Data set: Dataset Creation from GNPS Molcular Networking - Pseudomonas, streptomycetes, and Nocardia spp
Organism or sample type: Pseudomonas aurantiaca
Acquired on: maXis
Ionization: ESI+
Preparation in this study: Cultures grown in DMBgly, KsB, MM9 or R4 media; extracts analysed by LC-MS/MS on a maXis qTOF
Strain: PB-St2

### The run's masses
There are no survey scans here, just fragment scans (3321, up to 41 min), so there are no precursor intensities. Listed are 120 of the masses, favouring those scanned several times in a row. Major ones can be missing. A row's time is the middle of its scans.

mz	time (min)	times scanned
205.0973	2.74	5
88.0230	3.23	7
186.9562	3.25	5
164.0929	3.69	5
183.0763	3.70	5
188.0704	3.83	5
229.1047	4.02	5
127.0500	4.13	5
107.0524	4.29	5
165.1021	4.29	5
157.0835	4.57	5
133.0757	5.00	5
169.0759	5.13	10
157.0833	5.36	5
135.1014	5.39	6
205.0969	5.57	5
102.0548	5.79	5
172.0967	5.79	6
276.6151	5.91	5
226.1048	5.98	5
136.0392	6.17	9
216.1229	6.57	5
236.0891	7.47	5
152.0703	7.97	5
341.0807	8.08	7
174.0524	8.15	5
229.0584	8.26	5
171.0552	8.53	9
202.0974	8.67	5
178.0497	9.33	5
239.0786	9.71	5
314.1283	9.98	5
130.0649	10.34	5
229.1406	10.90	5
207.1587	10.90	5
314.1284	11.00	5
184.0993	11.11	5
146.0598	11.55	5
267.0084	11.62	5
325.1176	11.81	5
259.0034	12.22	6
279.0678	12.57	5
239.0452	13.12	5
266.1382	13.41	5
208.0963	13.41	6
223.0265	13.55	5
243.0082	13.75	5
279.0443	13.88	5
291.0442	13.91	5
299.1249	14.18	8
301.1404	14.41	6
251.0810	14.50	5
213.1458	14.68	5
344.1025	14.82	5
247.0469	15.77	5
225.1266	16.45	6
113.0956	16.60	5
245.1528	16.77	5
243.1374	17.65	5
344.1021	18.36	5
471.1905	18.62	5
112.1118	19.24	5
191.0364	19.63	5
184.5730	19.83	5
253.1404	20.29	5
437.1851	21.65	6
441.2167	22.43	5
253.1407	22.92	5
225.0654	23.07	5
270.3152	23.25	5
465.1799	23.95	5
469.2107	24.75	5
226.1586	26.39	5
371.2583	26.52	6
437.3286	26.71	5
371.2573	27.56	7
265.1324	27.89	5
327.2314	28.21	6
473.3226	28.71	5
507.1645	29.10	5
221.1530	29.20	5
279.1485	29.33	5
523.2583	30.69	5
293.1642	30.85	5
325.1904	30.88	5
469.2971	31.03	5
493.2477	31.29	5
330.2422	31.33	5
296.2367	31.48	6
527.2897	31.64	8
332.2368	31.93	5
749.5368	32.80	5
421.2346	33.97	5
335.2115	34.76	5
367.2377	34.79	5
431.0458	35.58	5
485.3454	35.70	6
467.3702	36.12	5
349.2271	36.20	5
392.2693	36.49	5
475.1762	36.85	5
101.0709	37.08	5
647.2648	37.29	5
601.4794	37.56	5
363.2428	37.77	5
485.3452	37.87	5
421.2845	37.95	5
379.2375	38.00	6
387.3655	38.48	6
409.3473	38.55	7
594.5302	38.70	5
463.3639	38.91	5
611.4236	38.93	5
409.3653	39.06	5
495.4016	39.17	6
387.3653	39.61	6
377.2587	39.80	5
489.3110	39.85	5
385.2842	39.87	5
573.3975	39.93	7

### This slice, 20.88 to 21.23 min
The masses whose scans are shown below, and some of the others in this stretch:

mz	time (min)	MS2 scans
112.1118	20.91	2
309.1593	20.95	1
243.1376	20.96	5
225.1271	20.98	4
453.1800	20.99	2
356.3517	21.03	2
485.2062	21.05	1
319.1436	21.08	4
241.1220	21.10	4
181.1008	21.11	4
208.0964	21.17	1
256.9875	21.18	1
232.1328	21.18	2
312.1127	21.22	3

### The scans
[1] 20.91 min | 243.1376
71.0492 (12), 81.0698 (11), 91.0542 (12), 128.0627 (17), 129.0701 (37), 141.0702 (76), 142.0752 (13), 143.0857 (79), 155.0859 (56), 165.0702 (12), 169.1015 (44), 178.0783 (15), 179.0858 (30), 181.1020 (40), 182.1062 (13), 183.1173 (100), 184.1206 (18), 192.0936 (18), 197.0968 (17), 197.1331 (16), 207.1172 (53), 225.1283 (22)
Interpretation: Composition C16H19O2+; not identified further.
Chance of each structure:
6-[2-[(E)-3-hydroxybut-1-enyl]phenyl]hex-5-enoic acid, CC(O)C=Cc1ccccc1C=CCCCC(=O)O as [M+H-H2O]+ (0.21)
O=C1CCC2(O1)C1CCC2Cc2ccccc2C1 as [M+H]+ (0.04)
O=C(O)CCC1(O)C2CCC1Cc1ccccc1C2 as [M+H-H2O]+ (0.03)
not listed (0.72)
Peak assignments:
225.1283 C16H17O+ loss of H2O
207.1172 C16H15+ loss of 2 H2O
197.1331 C15H17+ loss of CH2O2
197.0968 C14H13O+ loss of C2H6O
192.0936 C15H12+•
183.1173 C14H15+ loss of C2H4O2
181.1020 C14H13+ loss of C2H6O2
179.0858 C14H11+
178.0783 C14H10+•
169.1015 C13H13+ loss of C3H6O2
165.0702 C13H9+
155.0859 C12H11+ loss of C4H8O2
143.0857 C11H11+
141.0702 C11H9+
129.0701 C10H9+
128.0627 C10H8+•
91.0542 C7H7+
81.0698 C6H9+
71.0492 C4H7O+

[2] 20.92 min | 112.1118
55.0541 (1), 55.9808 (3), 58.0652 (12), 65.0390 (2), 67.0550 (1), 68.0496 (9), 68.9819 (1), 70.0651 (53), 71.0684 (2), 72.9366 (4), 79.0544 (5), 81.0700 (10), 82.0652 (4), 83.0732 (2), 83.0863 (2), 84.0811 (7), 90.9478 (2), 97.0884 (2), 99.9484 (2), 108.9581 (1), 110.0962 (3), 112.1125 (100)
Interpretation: C7H14N+; most likely C7H13N as [M+H]+. No structure assigned.
Peak assignments:
112.1125 C7H14N+ (precursor)
84.0811 C5H10N+ loss of C2H4
83.0863 C6H11+ loss of CH3N
82.0652 C5H8N+ loss of C2H6
81.0700 C6H9+ loss of CH5N
70.0651 C4H8N+ loss of C3H6
68.0496 C4H6N+ loss of C3H8
58.0652 C3H8N+ loss of C4H6

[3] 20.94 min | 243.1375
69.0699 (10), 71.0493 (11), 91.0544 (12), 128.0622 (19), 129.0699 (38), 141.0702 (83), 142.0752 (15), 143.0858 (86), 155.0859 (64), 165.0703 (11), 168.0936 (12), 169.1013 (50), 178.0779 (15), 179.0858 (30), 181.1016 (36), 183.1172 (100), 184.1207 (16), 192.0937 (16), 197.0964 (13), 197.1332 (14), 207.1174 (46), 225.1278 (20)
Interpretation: Composition C16H19O2+; not identified further.
Chance of each structure:
6-[2-[(E)-3-hydroxybut-1-enyl]phenyl]hex-5-enoic acid, CC(O)C=Cc1ccccc1C=CCCCC(=O)O as [M+H-H2O]+ (0.21)
O=C1CCC2(O1)C1CCC2Cc2ccccc2C1 as [M+H]+ (0.04)
O=C(O)CCC1(O)C2CCC1Cc1ccccc1C2 as [M+H-H2O]+ (0.03)
not listed (0.72)
Peak assignments:
225.1278 C16H17O+ loss of H2O
207.1174 C16H15+ loss of 2 H2O
197.1332 C15H17+ loss of CH2O2
197.0964 C14H13O+ loss of C2H6O
192.0937 C15H12+•
183.1172 C14H15+ loss of C2H4O2
181.1016 C14H13+ loss of C2H6O2
179.0858 C14H11+
178.0779 C14H10+•
169.1013 C13H13+ loss of C3H6O2
168.0936 C13H12+•
165.0703 C13H9+
155.0859 C12H11+ loss of C4H8O2
143.0858 C11H11+
141.0702 C11H9+
129.0699 C10H9+
128.0622 C10H8+•
91.0544 C7H7+
71.0493 C4H7O+
69.0699 C5H9+

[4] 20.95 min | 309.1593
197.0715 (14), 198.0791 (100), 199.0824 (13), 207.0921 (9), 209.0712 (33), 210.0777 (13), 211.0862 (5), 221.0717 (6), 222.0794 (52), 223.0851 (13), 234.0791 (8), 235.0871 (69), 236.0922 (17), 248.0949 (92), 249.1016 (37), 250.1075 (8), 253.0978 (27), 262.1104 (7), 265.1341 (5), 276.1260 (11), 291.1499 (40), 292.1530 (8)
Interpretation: C19H21N2O2+; most likely C19H20N2O2 as [M+H]+. No structure assigned.
Peak assignments:
291.1499 C19H19N2O+ loss of H2O
276.1260 C18H16N2O+•
265.1341 C17H17N2O+ loss of C2H4O
253.0978 C15H13N2O2+ loss of C4H8
249.1016 C16H13N2O+ loss of C3H8O
248.0949 C16H12N2O+•
235.0871 C15H11N2O+ loss of C4H10O
222.0794 C14H10N2O+•
221.0717 C14H9N2O+ loss of C5H12O
211.0862 C13H11N2O+ loss of C6H10O
209.0712 C13H9N2O+
207.0921 C14H11N2+
198.0791 C12H10N2O+•
197.0715 C12H9N2O+

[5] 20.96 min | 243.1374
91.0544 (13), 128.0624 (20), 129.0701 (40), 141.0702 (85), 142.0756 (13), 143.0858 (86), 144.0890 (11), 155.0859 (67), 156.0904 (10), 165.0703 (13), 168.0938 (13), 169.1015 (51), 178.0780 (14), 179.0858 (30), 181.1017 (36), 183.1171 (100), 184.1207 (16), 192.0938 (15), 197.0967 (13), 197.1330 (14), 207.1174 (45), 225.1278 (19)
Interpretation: Composition C16H19O2+; not identified further.
Chance of each structure:
6-[2-[(E)-3-hydroxybut-1-enyl]phenyl]hex-5-enoic acid, CC(O)C=Cc1ccccc1C=CCCCC(=O)O as [M+H-H2O]+ (0.21)
O=C1CCC2(O1)C1CCC2Cc2ccccc2C1 as [M+H]+ (0.04)
O=C(O)CCC1(O)C2CCC1Cc1ccccc1C2 as [M+H-H2O]+ (0.03)
not listed (0.72)
Peak assignments:
225.1278 C16H17O+ loss of H2O
207.1174 C16H15+ loss of 2 H2O
197.1330 C15H17+ loss of CH2O2
197.0967 C14H13O+ loss of C2H6O
192.0938 C15H12+•
183.1171 C14H15+ loss of C2H4O2
181.1017 C14H13+ loss of C2H6O2
179.0858 C14H11+
178.0780 C14H10+•
169.1015 C13H13+ loss of C3H6O2
168.0938 C13H12+•
165.0703 C13H9+
155.0859 C12H11+ loss of C4H8O2
143.0858 C11H11+
141.0702 C11H9+
129.0701 C10H9+
128.0624 C10H8+•
91.0544 C7H7+

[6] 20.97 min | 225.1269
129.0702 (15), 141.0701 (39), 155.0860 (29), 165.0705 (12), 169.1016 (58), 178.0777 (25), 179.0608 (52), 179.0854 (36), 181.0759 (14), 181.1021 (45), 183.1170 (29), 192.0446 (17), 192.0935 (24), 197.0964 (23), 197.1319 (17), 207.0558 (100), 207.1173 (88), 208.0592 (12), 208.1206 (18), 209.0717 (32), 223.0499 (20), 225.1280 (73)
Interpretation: Ion formula probably C16H17O+.
Peak assignments:
225.1280 C16H17O+ (precursor)
207.1173 C16H15+ loss of H2O
197.1319 C15H17+ loss of CO
197.0964 C14H13O+ loss of C2H4
192.0935 C15H12+•
183.1170 C14H15+ loss of C2H2O
181.1021 C14H13+ loss of C2H4O
179.0854 C14H11+ loss of C2H6O
178.0777 C14H10+•
169.1016 C13H13+ loss of C3H4O
165.0705 C13H9+ loss of C3H8O
155.0860 C12H11+ loss of C4H6O
141.0701 C11H9+ loss of C5H8O
129.0702 C10H9+ loss of C6H8O

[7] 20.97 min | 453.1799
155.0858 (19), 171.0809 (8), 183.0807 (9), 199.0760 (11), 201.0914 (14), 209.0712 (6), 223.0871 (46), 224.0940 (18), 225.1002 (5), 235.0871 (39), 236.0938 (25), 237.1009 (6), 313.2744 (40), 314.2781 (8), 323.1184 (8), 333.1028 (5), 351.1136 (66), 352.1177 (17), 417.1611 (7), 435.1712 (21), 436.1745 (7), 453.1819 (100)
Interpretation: Ion formula probably C28H25N2O4+.
Peak assignments:
453.1819 C28H25N2O4+ (precursor)
435.1712 C28H23N2O3+ loss of H2O
417.1611 C28H21N2O2+ loss of 2 H2O
351.1136 C23H15N2O2+
333.1028 C23H13N2O+
323.1184 C22H15N2O+
236.0938 C15H12N2O+•
235.0871 C15H11N2O+
224.0940 C14H12N2O+•
223.0871 C14H11N2O+
209.0712 C13H9N2O+
201.0914 C13H13O2+
199.0760 C13H11O2+
183.0807 C13H11O+
171.0809 C12H11O+
155.0858 C12H11+

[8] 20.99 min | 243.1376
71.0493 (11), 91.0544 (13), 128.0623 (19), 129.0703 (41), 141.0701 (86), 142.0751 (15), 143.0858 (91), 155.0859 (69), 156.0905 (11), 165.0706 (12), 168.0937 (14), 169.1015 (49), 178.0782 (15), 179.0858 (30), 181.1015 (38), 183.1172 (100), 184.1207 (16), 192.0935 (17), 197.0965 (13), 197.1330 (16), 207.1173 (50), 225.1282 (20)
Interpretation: Composition C16H19O2+; not identified further.
Chance of each structure:
6-[2-[(E)-3-hydroxybut-1-enyl]phenyl]hex-5-enoic acid, CC(O)C=Cc1ccccc1C=CCCCC(=O)O as [M+H-H2O]+ (0.21)
O=C1CCC2(O1)C1CCC2Cc2ccccc2C1 as [M+H]+ (0.04)
O=C(O)CCC1(O)C2CCC1Cc1ccccc1C2 as [M+H-H2O]+ (0.03)
not listed (0.72)
Peak assignments:
225.1282 C16H17O+ loss of H2O
207.1173 C16H15+ loss of 2 H2O
197.1330 C15H17+ loss of CH2O2
197.0965 C14H13O+ loss of C2H6O
192.0935 C15H12+•
183.1172 C14H15+ loss of C2H4O2
181.1015 C14H13+ loss of C2H6O2
179.0858 C14H11+
178.0782 C14H10+•
169.1015 C13H13+ loss of C3H6O2
168.0937 C13H12+•
165.0706 C13H9+
155.0859 C12H11+ loss of C4H8O2
143.0858 C11H11+
141.0701 C11H9+
129.0703 C10H9+
128.0623 C10H8+•
91.0544 C7H7+
71.0493 C4H7O+

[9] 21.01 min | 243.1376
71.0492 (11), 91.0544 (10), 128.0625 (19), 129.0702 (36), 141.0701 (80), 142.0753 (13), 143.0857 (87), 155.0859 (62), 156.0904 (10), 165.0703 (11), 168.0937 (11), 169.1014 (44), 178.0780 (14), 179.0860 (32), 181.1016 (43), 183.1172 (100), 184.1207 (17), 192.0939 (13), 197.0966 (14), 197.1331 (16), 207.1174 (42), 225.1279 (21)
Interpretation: Composition C16H19O2+; not identified further.
Chance of each structure:
6-[2-[(E)-3-hydroxybut-1-enyl]phenyl]hex-5-enoic acid, CC(O)C=Cc1ccccc1C=CCCCC(=O)O as [M+H-H2O]+ (0.21)
O=C1CCC2(O1)C1CCC2Cc2ccccc2C1 as [M+H]+ (0.04)
O=C(O)CCC1(O)C2CCC1Cc1ccccc1C2 as [M+H-H2O]+ (0.03)
not listed (0.72)
Peak assignments:
225.1279 C16H17O+ loss of H2O
207.1174 C16H15+ loss of 2 H2O
197.1331 C15H17+ loss of CH2O2
197.0966 C14H13O+ loss of C2H6O
192.0939 C15H12+•
183.1172 C14H15+ loss of C2H4O2
181.1016 C14H13+ loss of C2H6O2
179.0860 C14H11+
178.0780 C14H10+•
169.1014 C13H13+ loss of C3H6O2
168.0937 C13H12+•
165.0703 C13H9+
155.0859 C12H11+ loss of C4H8O2
143.0857 C11H11+
141.0701 C11H9+
129.0702 C10H9+
128.0625 C10H8+•
91.0544 C7H7+
71.0492 C4H7O+

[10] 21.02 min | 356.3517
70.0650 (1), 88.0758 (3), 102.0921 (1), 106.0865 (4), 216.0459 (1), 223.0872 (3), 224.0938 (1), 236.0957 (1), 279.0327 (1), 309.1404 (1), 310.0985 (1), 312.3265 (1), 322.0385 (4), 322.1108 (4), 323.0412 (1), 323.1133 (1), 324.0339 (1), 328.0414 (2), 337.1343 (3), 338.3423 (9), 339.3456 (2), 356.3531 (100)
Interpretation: C22H46NO2+; most likely C22H45NO2 as [M+H]+. No structure assigned.

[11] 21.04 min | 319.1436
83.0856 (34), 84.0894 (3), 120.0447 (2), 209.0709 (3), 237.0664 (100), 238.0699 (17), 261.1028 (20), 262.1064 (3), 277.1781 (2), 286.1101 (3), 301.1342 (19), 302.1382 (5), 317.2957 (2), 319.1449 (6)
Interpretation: [M+H]+ of C20H18N2O2; a weak lead is O=C1c2ccccc2-c2onc3ccc(NCC4CCCC4)c1c23 or something close to it.
Peak assignments:
319.1449 C20H19N2O2+ (precursor)
301.1342 C20H17N2O+ loss of H2O
261.1028 C17H13N2O+ loss of C3H6O
237.0664 C14H9N2O2+ loss of C6H10
83.0856 C6H11+

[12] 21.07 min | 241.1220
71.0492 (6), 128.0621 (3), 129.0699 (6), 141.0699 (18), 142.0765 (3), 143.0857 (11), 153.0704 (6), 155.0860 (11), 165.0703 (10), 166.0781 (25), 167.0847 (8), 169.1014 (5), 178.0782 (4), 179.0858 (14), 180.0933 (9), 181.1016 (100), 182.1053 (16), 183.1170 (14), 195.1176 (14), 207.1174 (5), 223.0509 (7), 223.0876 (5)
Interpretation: Composition C16H17O2+; not identified further.
Peak assignments:
195.1176 C15H15+ loss of CH2O2
183.1170 C14H15+ loss of C2H2O2
181.1016 C14H13+ loss of C2H4O2
179.0858 C14H11+ loss of C2H6O2
169.1014 C13H13+ loss of C3H4O2
167.0847 C13H11+ loss of C3H6O2
166.0781 C13H10+•
165.0703 C13H9+ loss of C3H8O2
155.0860 C12H11+ loss of C4H6O2
153.0704 C12H9+ loss of C4H8O2
143.0857 C11H11+ loss of C5H6O2
141.0699 C11H9+
129.0699 C10H9+
71.0492 C4H7O+

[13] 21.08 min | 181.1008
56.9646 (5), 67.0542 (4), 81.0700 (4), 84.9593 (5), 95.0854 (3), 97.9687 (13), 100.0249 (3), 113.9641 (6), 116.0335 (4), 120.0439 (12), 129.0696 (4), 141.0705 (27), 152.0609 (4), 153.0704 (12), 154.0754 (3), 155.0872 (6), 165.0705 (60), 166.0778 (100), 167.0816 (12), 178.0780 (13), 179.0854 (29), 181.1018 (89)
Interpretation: Composition C14H13+; not identified further.
Peak assignments:
181.1018 C14H13+ (precursor)
166.0778 C13H10+•
165.0705 C13H9+ loss of CH4
153.0704 C12H9+ loss of C2H4
141.0705 C11H9+ loss of C3H4
129.0696 C10H9+ loss of C4H4

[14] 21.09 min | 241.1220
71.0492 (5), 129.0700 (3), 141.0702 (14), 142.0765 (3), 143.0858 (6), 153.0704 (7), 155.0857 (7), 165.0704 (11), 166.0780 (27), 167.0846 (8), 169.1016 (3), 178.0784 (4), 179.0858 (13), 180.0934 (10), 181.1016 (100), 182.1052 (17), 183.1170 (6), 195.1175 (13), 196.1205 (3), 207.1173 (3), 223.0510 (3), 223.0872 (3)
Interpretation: Composition C16H17O2+; not identified further.
Peak assignments:
195.1175 C15H15+ loss of CH2O2
183.1170 C14H15+ loss of C2H2O2
181.1016 C14H13+ loss of C2H4O2
179.0858 C14H11+ loss of C2H6O2
166.0780 C13H10+•
165.0704 C13H9+ loss of C3H8O2
155.0857 C12H11+ loss of C4H6O2
153.0704 C12H9+ loss of C4H8O2
143.0858 C11H11+ loss of C5H6O2
141.0702 C11H9+
71.0492 C4H7O+

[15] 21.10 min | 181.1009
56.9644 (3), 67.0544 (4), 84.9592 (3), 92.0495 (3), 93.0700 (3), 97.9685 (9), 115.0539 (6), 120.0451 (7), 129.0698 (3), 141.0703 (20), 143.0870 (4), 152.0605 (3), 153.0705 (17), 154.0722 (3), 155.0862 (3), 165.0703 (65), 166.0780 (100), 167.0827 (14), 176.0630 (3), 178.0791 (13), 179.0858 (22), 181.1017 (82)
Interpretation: Composition C14H13+; not identified further.
Peak assignments:
181.1017 C14H13+ (precursor)
166.0780 C13H10+•
165.0703 C13H9+ loss of CH4
153.0705 C12H9+ loss of C2H4
141.0703 C11H9+ loss of C3H4
115.0539 C9H7+ loss of C5H6
67.0544 C5H7+

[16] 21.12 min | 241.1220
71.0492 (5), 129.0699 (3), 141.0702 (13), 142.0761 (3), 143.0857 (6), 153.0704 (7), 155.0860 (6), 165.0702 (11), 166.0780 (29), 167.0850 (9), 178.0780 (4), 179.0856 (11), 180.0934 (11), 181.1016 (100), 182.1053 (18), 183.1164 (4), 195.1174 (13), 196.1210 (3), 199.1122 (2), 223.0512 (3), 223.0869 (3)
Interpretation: Composition C16H17O2+; not identified further.
Peak assignments:
195.1174 C15H15+ loss of CH2O2
183.1164 C14H15+ loss of C2H2O2
181.1016 C14H13+ loss of C2H4O2
180.0934 C14H12+•
179.0856 C14H11+ loss of C2H6O2
167.0850 C13H11+ loss of C3H6O2
166.0780 C13H10+•
165.0702 C13H9+ loss of C3H8O2
155.0860 C12H11+ loss of C4H6O2
153.0704 C12H9+ loss of C4H8O2
143.0857 C11H11+ loss of C5H6O2
141.0702 C11H9+
71.0492 C4H7O+

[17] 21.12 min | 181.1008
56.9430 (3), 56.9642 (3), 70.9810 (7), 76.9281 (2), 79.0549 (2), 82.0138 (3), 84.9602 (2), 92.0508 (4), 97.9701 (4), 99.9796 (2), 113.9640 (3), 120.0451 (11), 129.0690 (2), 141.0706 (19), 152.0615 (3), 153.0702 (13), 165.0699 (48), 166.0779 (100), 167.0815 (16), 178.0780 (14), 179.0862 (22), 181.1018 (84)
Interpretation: Composition C14H13+; not identified further.
Peak assignments:
181.1018 C14H13+ (precursor)
166.0779 C13H10+•
165.0699 C13H9+ loss of CH4
153.0702 C12H9+ loss of C2H4
141.0706 C11H9+ loss of C3H4

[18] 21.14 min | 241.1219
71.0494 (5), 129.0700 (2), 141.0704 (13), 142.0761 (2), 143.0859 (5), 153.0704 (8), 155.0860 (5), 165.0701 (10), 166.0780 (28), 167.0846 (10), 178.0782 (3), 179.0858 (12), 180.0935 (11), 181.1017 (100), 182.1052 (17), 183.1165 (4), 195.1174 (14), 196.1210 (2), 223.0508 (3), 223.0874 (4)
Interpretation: Composition C16H17O2+; not identified further.
Peak assignments:
195.1174 C15H15+ loss of CH2O2
183.1165 C14H15+ loss of C2H2O2
181.1017 C14H13+ loss of C2H4O2
180.0935 C14H12+•
179.0858 C14H11+ loss of C2H6O2
166.0780 C13H10+•
165.0701 C13H9+ loss of C3H8O2
155.0860 C12H11+ loss of C4H6O2
153.0704 C12H9+ loss of C4H8O2
143.0859 C11H11+ loss of C5H6O2
141.0704 C11H9+
71.0494 C4H7O+

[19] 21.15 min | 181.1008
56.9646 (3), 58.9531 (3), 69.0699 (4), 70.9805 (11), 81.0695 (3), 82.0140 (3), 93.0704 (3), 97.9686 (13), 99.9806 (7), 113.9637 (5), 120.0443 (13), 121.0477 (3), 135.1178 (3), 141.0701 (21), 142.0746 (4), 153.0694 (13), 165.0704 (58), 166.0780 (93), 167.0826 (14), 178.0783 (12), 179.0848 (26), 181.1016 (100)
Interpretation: Composition C14H13+; not identified further.
Peak assignments:
181.1016 C14H13+ (precursor)
166.0780 C13H10+•
165.0704 C13H9+ loss of CH4
153.0694 C12H9+ loss of C2H4
141.0701 C11H9+ loss of C3H4

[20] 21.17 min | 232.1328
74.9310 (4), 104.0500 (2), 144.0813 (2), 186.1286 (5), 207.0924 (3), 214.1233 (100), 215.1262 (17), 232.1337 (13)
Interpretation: C14H18NO2+; most likely C14H17NO2 as [M+H]+. No structure assigned.
Peak assignments:
232.1337 C14H18NO2+ (precursor)
214.1233 C14H16NO+ loss of H2O
186.1286 C13H16N+ loss of CH2O2

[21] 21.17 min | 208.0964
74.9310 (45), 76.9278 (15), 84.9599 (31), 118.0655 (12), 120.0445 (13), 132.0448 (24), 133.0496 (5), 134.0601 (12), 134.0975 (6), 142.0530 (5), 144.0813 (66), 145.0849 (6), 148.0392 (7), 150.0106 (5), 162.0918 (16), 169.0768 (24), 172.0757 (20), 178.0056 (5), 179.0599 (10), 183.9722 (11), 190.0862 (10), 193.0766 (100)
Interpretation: C11H14NO3+; most likely C11H13NO3 as [M+H]+. No structure assigned. Much of the strong signal is not assigned to this ion.

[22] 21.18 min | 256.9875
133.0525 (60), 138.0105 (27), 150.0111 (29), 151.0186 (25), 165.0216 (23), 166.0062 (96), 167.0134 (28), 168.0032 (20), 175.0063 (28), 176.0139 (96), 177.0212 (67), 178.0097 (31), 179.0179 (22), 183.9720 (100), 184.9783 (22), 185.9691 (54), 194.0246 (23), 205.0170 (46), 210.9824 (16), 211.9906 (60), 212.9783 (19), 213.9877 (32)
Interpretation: Ion formula probably C10H7Cl2N2O2+.
Peak assignments:
211.9906 C9H6Cl2N2+•
210.9824 C9H5Cl2N2+ loss of CH2O2
205.0170 C10H6ClN2O+ loss of HClO
194.0246 C9H7ClN2O+•
183.9720 C8H4Cl2N+ loss of C2H3NO2
177.0212 C9H6ClN2+ loss of CHClO2
176.0139 C9H5ClN2+•
175.0063 C9H4ClN2+ loss of CH3ClO2
167.0134 C8H6ClNO+•
166.0062 C8H5ClNO+ loss of C2H2ClNO
165.0216 C8H6ClN2+ loss of C2HClO2
151.0186 C8H6ClN+•
150.0111 C8H5ClN+
138.0105 C7H5ClN+
133.0525 C8H7NO+•

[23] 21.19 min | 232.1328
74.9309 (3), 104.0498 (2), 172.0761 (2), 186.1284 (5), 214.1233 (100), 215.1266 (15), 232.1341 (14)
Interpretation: C14H18NO2+; most likely C14H17NO2 as [M+H]+. No structure assigned.
Peak assignments:
232.1341 C14H18NO2+ (precursor)
214.1233 C14H16NO+ loss of H2O
186.1284 C13H16N+ loss of CH2O2

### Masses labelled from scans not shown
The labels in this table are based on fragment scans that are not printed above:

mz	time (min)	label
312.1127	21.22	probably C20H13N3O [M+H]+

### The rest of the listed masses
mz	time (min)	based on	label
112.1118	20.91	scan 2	probably C7H13N [M+H]+
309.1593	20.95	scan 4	probably C19H20N2O2 [M+H]+
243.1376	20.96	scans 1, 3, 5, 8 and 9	C16H19O2+
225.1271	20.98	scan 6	tentatively C16H17O+
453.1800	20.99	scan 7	tentatively C28H25N2O4+
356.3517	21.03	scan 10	probably C22H45NO2 [M+H]+
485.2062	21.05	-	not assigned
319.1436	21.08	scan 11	tentatively O=C1c2ccccc2-c2onc3ccc(NCC4CCCC4)c1c23 or an isomer, C20H18N2O2 [M+H]+
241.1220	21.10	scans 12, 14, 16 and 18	C16H17O2+
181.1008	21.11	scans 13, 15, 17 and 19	C14H13+
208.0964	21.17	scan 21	probably C11H13NO3 [M+H]+ (the spectrum may be mixed)
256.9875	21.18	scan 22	tentatively C10H7Cl2N2O2+
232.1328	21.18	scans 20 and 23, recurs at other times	probably C14H17NO2 [M+H]+ (perhaps background, or a peak's tail)